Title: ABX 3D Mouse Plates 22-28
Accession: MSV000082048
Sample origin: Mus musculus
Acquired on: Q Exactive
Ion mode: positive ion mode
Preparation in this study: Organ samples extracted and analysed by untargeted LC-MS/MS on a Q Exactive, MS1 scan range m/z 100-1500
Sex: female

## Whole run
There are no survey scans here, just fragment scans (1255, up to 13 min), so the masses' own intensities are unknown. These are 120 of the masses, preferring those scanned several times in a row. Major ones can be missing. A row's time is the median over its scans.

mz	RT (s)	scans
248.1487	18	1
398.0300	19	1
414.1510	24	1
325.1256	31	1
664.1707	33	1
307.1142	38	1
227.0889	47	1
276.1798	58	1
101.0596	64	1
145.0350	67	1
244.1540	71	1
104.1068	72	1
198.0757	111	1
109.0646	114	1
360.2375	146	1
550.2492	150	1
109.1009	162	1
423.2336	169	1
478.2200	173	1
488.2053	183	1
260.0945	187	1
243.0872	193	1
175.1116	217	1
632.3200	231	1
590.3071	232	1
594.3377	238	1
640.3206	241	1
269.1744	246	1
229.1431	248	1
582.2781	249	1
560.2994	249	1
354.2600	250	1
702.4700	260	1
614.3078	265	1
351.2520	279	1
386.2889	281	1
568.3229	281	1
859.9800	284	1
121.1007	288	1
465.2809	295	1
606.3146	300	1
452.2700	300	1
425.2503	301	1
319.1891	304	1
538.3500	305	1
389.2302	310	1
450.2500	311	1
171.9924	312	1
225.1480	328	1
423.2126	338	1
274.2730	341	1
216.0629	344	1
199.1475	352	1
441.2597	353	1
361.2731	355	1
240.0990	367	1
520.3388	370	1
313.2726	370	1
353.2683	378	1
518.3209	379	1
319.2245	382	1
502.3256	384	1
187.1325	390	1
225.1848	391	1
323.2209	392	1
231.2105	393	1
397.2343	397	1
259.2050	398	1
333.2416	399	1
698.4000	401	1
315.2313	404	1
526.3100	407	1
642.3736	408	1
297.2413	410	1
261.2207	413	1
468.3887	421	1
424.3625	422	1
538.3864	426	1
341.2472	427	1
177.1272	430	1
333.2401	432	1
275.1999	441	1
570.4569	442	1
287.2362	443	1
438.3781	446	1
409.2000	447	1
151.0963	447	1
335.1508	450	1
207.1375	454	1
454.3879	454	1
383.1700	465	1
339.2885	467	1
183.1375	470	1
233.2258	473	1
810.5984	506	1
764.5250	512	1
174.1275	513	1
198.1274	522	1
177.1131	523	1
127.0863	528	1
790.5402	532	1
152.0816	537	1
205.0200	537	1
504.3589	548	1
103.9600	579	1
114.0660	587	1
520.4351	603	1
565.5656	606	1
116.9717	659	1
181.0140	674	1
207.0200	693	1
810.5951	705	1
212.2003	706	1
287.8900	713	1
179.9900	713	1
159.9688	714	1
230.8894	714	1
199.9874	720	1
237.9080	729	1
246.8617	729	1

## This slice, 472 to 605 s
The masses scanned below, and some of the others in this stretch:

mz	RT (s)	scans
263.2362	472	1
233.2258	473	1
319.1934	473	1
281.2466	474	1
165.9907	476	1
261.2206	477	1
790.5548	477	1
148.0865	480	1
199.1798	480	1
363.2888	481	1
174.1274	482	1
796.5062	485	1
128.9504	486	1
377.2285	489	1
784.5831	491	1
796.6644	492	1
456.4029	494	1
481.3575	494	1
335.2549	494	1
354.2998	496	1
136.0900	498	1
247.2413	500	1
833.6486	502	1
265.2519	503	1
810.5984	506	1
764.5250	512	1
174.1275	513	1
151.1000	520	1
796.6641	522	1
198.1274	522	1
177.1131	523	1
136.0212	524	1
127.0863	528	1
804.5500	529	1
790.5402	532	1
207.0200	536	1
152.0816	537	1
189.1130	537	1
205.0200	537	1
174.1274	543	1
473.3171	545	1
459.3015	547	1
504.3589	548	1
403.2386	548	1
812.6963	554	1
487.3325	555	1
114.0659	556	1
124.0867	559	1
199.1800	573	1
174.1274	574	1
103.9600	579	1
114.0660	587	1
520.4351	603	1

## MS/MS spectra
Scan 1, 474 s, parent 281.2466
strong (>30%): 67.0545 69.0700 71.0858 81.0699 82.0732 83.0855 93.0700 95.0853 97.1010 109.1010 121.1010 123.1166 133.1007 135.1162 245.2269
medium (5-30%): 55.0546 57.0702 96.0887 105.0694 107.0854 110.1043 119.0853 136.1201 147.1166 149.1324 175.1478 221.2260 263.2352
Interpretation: The ion is C18H33O2+. Class: Fatty Acyls.
Fragment ions:
  245.2269 C18H29+ (2 H2O lost)
  221.2260 C16H29+ (C2H4O2 lost)
  149.1324 C11H17+
  147.1166 C11H15+
  135.1162 C10H15+
  133.1007 C10H13+
  123.1166 C9H15+
  121.1010 C9H13+
  119.0853 C9H11+
  109.1010 C8H13+
  107.0854 C8H11+
  105.0694 C8H9+
  97.1010 C7H13+
  95.0853 C7H11+
  93.0700 C7H9+
  83.0855 C6H11+
  81.0699 C6H9+
  71.0858 C5H11+
  69.0700 C5H9+
  67.0545 C5H7+
  57.0702 C4H9+
  55.0546 C4H7+

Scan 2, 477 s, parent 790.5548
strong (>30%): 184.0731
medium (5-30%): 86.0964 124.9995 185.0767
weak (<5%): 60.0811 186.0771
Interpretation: Likely formula C42H80NO10P ([M+H]+, ion C42H81NO10P+). Class: Glycerophospholipids.
Fragment ions:
  184.0731 C5H15NO4P+
  124.9995 C2H6O4P+
  86.0964 C5H12N+

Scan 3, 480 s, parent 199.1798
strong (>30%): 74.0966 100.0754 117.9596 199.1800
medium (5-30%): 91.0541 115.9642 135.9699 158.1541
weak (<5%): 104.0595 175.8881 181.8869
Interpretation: Likely formula C11H22N2O ([M+H]+, ion C11H23N2O+). Class: Organic carbonic acids and derivatives.
Chance of each structure for C11H22N2O [M+H]+:
  3-cyclohexyl-1,1-diethylurea, CCN(CC)C(=O)NC1CCCCC1: 0.38
  none of these: 0.62
Fragment ions:
  199.1800 precursor
  158.1541 C9H20NO+ (C2H3N lost)
  100.0754 C5H10NO+ (C6H13N lost)
  91.0541 C7H7+
  74.0966 C4H12N+

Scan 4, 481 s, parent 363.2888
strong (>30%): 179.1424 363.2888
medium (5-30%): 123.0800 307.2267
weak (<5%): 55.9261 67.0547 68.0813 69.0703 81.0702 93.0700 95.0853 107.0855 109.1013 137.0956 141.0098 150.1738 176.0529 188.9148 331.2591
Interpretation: The ion is C23H39O3+. Class: Fatty Acyls.
Fragment ions:
  363.2888 precursor
  307.2267 C19H31O3+ (C4H8 lost)
  179.1424 C12H19O+
  137.0956 C9H13O+
  123.0800 C8H11O+
  109.1013 C8H13+
  107.0855 C8H11+
  95.0853 C7H11+
  93.0700 C7H9+
  81.0702 C6H9+
  69.0703 C5H9+
  67.0547 C5H7+

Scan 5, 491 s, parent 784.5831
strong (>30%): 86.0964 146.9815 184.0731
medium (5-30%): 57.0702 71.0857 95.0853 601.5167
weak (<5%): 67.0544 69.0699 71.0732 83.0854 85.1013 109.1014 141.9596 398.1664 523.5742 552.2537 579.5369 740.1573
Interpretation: [M+Na]+ of C42H84NO8P. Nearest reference: PC 34:0; the fit is partial.
Fragment ions:
  146.9815 C2H5NaO4P+
  109.1014 C8H13+
  95.0853 C7H11+
  86.0964 C5H12N+
  85.1013 C6H13+
  83.0854 C6H11+
  71.0857 C5H11+

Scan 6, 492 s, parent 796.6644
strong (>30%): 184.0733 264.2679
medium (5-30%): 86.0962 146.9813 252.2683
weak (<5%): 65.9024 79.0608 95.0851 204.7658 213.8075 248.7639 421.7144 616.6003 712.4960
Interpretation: [M+H]+ of HexCer 18:1;O2/23:1, C47H89NO8 (rule-based lipid annotation).
Fragment ions:
  264.2679 C18H34N+
  252.2683 C17H34N+

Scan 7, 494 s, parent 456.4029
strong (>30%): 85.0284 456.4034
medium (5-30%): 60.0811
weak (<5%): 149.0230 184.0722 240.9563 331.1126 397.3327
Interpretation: CAR 20:0, C27H53NO4, [M+H]+; acylcarnitine by its class-specific fragments.
Fragment ions:
  456.4034 precursor
  85.0284 C4H5O2+
  60.0811 C3H10N+

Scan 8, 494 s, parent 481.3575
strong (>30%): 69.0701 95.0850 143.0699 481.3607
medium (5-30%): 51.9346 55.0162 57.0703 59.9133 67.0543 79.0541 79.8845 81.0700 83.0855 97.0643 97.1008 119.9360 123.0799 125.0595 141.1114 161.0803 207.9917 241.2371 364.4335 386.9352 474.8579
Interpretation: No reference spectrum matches. No confident formula. Low-mass fragments fit 143.0699 C7H11O3+, 125.0595 C7H9O2+, 97.1008 C7H13+, 97.0643 C6H9O+, 95.0850 C7H11+, 83.0855 C6H11+, 81.0700 C6H9+, 79.0541 C6H7+, 69.0701 C5H9+, 67.0543 C5H7+, 57.0703 C4H9+.

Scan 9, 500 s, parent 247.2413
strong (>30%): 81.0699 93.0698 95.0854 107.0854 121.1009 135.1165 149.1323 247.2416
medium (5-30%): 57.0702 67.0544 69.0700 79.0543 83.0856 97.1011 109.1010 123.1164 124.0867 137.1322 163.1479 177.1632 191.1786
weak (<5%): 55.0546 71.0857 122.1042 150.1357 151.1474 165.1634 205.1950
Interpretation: The ion is C18H31+.
Fragment ions:
  247.2416 precursor
  205.1950 C15H25+ (C3H6 lost)
  191.1786 C14H23+ (C4H8 lost)
  177.1632 C13H21+ (C5H10 lost)
  165.1634 C12H21+ (C6H10 lost)
  163.1479 C12H19+ (C6H12 lost)
  151.1474 C11H19+ (C7H12 lost)
  149.1323 C11H17+ (C7H14 lost)
  137.1322 C10H17+
  135.1165 C10H15+
  123.1164 C9H15+
  121.1009 C9H13+
  109.1010 C8H13+
  107.0854 C8H11+
  97.1011 C7H13+
  95.0854 C7H11+
  93.0698 C7H9+
  83.0856 C6H11+
  81.0699 C6H9+
  79.0543 C6H7+
  71.0857 C5H11+
  69.0700 C5H9+
  67.0544 C5H7+
  57.0702 C4H9+
  55.0546 C4H7+

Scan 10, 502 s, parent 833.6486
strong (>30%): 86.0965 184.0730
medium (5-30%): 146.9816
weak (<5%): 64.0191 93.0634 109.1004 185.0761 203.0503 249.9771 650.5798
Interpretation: Ion formula probably C47H91N2NaO6P+.
Fragment ions:
  146.9816 C2H5NaO4P+
  86.0965 C5H12N+

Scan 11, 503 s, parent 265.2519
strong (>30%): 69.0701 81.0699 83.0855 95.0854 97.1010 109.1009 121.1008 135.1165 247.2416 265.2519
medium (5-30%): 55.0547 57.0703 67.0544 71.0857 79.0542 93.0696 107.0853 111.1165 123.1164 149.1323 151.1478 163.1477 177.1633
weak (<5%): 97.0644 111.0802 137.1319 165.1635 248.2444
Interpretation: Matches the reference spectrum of FA 18:1: C18H34O2, ion [M+H-H2O]+.
Fragment ions:
  265.2519 precursor
  247.2416 C18H31+ (H2O lost)
  177.1633 C13H21+ (C5H12O lost)
  165.1635 C12H21+
  163.1477 C12H19+
  151.1478 C11H19+
  149.1323 C11H17+
  137.1319 C10H17+
  135.1165 C10H15+
  123.1164 C9H15+
  121.1008 C9H13+
  111.1165 C8H15+
  111.0802 C7H11O+
  109.1009 C8H13+
  107.0853 C8H11+
  97.1010 C7H13+
  97.0644 C6H9O+
  95.0854 C7H11+
  93.0696 C7H9+
  83.0855 C6H11+
  81.0699 C6H9+
  79.0542 C6H7+
  71.0857 C5H11+
  69.0701 C5H9+
  67.0544 C5H7+
  57.0703 C4H9+
  55.0547 C4H7+

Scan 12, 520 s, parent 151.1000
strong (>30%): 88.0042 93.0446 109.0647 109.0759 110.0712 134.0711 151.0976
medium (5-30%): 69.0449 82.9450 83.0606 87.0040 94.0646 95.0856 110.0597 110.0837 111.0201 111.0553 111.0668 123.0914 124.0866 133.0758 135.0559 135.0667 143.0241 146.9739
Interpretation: The ion is C7H11N4+.
Fragment ions:
  151.0976 precursor
  135.0667 C6H7N4+ (CH4 lost)
  134.0711 C7H8N3+ (NH3 lost)
  124.0866 C6H10N3+ (HCN lost)
  111.0668 C4H7N4+ (C3H4 lost)
  110.0712 C5H8N3+ (C2H3N lost)
  109.0759 C6H9N2+ (CH2N2 lost)
  94.0646 C6H8N+ (CH3N3 lost)
  93.0446 C5H5N2+ (C2H6N2 lost)
  83.0606 C4H7N2+ (C3H4N2 lost)
  69.0449 C3H5N2+ (C4H6N2 lost)

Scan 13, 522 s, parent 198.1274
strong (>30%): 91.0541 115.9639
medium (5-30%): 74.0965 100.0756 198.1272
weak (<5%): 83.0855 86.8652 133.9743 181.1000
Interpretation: The ion is C14H16N+. Class: Benzene and substituted derivatives.
Fragment ions:
  198.1272 precursor
  91.0541 C7H7+

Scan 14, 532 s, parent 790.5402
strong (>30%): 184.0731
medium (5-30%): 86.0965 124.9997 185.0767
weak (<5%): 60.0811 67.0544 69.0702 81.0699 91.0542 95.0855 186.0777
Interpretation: The ion is C45H77NO8P+. Class: Glycerophospholipids.
Fragment ions:
  184.0731 C5H15NO4P+
  124.9997 C2H6O4P+
  86.0965 C5H12N+

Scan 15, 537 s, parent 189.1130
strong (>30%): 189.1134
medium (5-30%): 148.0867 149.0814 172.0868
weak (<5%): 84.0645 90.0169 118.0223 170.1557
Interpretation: The ion is C10H13N4+.
Fragment ions:
  189.1134 precursor
  172.0868 C10H10N3+ (NH3 lost)
  149.0814 C7H9N4+ (C3H4 lost)
  148.0867 C8H10N3+ (C2H3N lost)

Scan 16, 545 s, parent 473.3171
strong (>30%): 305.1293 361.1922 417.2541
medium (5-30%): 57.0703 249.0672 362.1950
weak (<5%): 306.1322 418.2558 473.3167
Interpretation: Likely formula C29H45O3P ([M+H]+, ion C29H46O3P+). Class: Benzene and substituted derivatives.
Chance of each structure for C29H45O3P [M+H]+:
  CC(C)(C)c1ccc(OP(C)(=O)Oc2ccc(C(C)(C)C)cc2C(C)(C)C)c(C(C)(C)C)c1: 0.25
  bis(2,4-ditert-butylphenyl) methyl phosphite, COP(Oc1ccc(C(C)(C)C)cc1C(C)(C)C)Oc1ccc(C(C)(C)C)cc1C(C)(C)C: 0.14
  Cc1cc(C(C)(C)C)c(OP(O)Oc2ccc(C(C)(C)C)cc2C(C)(C)C)c(C(C)(C)C)c1: 0.11
  none of these: 0.50
Fragment ions:
  473.3167 precursor
  417.2541 C25H38O3P+ (C4H8 lost)
  361.1922 C21H30O3P+
  305.1293 C17H22O3P+
  249.0672 C13H14O3P+
  57.0703 C4H9+

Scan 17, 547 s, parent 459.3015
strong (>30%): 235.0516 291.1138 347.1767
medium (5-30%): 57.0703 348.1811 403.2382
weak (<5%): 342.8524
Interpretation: Likely formula C28H43O3P ([M+H]+, ion C28H44O3P+). Class: Benzene and substituted derivatives.
Chance of each structure for C28H43O3P [M+H]+:
  bis(2,4-ditert-butylphenyl) hydrogen phosphite, CC(C)(C)c1ccc(OP(O)Oc2ccc(C(C)(C)C)cc2C(C)(C)C)c(C(C)(C)C)c1: 0.49
  bis(3,5-ditert-butylphenyl) hydrogen phosphite, CC(C)(C)c1cc(OP(O)Oc2cc(C(C)(C)C)cc(C(C)(C)C)c2)cc(C(C)(C)C)c1: 0.03
  bis(3,4-ditert-butylphenyl) hydrogen phosphite, CC(C)(C)c1ccc(OP(O)Oc2ccc(C(C)(C)C)c(C(C)(C)C)c2)cc1C(C)(C)C: 0.03
  none of these: 0.45
Fragment ions:
  403.2382 C24H36O3P+ (C4H8 lost)
  347.1767 C20H28O3P+
  291.1138 C16H20O3P+
  235.0516 C12H12O3P+
  57.0703 C4H9+

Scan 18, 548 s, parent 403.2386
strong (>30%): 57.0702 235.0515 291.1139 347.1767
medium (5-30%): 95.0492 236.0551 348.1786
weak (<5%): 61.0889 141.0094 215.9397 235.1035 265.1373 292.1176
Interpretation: Likely formula C24H35O3P ([M+H]+, ion C24H36O3P+). Class: Benzene and substituted derivatives.
Chance of each structure for C24H35O3P [M+H]+:
  CC(C)(C)c1ccc(OP(O)Oc2ccc(C(C)(C)C)cc2C(C)(C)C)cc1: 0.12
  CC(C)(C)c1ccc(OP(O)Oc2ccccc2C(C)(C)C)c(C(C)(C)C)c1: 0.09
  CCCCOP(Oc1ccc(C(C)(C)C)cc1)Oc1ccc(C(C)(C)C)cc1 (in silico): 0.04
  none of these: 0.75
Fragment ions:
  347.1767 C20H28O3P+ (C4H8 lost)
  291.1139 C16H20O3P+
  235.0515 C12H12O3P+
  57.0702 C4H9+

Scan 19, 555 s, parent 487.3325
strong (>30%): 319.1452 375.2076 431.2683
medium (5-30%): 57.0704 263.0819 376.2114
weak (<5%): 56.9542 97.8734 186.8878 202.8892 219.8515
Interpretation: Likely formula C30H47O3P ([M+H]+, ion C30H48O3P+). Class: Benzene and substituted derivatives.
Chance of each structure for C30H47O3P [M+H]+:
  CCP(=O)(Oc1ccc(C(C)(C)C)cc1C(C)(C)C)Oc1ccc(C(C)(C)C)cc1C(C)(C)C (in silico): 0.08
  bis(2,4-ditert-butyl-6-methylphenyl) hydrogen phosphite, Cc1cc(C(C)(C)C)cc(C(C)(C)C)c1OP(O)Oc1c(C)cc(C(C)(C)C)cc1C(C)(C)C: 0.06
  bis(2,4-ditert-butylphenyl) ethyl phosphite, CCOP(Oc1ccc(C(C)(C)C)cc1C(C)(C)C)Oc1ccc(C(C)(C)C)cc1C(C)(C)C: 0.04
  bis(2,6-ditert-butyl-4-methylphenyl) hydrogen phosphite, Cc1cc(C(C)(C)C)c(OP(O)Oc2c(C(C)(C)C)cc(C)cc2C(C)(C)C)c(C(C)(C)C)c1: 0.04
  none of these: 0.78
Fragment ions:
  375.2076 C22H32O3P+
  319.1452 C18H24O3P+
  263.0819 C14H16O3P+
  57.0704 C4H9+

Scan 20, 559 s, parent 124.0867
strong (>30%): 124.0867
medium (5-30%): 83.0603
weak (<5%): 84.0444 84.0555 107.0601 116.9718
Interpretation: The ion is C6H10N3+.
Fragment ions:
  124.0867 precursor
  107.0601 C6H7N2+ (NH3 lost)
  84.0555 C3H6N3+ (C3H4 lost)
  83.0603 C4H7N2+ (C2H3N lost)

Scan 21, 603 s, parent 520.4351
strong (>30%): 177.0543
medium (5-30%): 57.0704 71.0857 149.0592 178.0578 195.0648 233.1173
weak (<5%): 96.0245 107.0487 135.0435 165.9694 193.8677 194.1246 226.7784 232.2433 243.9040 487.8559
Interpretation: Likely formula C32H54O4 ([M+NH4]+, ion C32H58NO4+).
Fragment ions:
  233.1173 C14H17O3+
  195.0648 C10H11O4+
  177.0543 C10H9O3+
  149.0592 C9H9O2+
  71.0857 C5H11+
  57.0704 C4H9+

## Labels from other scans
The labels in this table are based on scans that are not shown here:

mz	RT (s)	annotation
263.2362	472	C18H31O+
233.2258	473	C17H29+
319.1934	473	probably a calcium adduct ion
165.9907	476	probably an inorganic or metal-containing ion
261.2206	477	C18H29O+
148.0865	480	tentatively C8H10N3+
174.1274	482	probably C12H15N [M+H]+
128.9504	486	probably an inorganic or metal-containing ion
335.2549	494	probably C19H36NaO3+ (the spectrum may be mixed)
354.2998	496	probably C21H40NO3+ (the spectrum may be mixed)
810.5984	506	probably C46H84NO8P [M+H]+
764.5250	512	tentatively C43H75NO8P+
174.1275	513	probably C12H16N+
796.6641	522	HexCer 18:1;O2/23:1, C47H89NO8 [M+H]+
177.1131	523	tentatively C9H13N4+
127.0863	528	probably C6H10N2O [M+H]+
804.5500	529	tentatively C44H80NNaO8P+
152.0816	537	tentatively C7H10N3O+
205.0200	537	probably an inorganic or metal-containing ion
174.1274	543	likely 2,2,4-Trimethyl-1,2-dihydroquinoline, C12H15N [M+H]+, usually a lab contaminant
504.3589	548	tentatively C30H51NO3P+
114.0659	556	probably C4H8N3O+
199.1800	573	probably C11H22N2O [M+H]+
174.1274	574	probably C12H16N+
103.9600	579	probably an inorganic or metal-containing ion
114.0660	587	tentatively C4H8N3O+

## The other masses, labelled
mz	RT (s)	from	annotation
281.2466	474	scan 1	C18H33O2+
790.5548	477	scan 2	probably C42H80NO10P [M+H]+
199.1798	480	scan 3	probably C11H22N2O [M+H]+
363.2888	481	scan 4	C23H39O3+
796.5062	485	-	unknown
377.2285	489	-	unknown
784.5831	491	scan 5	tentatively PC 34:0 or an isomer, C42H84NO8P [M+Na]+
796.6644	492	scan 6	HexCer 18:1;O2/23:1, C47H89NO8 [M+H]+
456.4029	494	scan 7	CAR 20:0, C27H53NO4 [M+H]+
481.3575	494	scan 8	unknown
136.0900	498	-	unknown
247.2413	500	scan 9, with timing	probably [M+H-2H2O]+ of the molecule that gives 265.2519 (putatively FA 18:1)
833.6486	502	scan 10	tentatively C47H91N2NaO6P+
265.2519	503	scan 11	putatively FA 18:1, C18H34O2 [M+H-H2O]+
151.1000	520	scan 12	C7H11N4+
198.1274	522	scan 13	C14H16N+
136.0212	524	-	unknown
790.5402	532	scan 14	C45H77NO8P+
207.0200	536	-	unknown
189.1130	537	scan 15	C10H13N4+
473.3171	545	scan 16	probably C29H45O3P [M+H]+
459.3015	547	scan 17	probably C28H43O3P [M+H]+
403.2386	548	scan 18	probably C24H35O3P [M+H]+
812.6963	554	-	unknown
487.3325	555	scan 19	probably C30H47O3P [M+H]+
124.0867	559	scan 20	C6H10N3+
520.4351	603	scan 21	probably C32H54O4 [M+NH4]+

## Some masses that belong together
- At 503 s, 2 masses probably come from one molecule, putatively FA 18:1 (C18H34O2): 265.2519 [M+H-H2O]+ and 247.2413 [M+H-2H2O]+.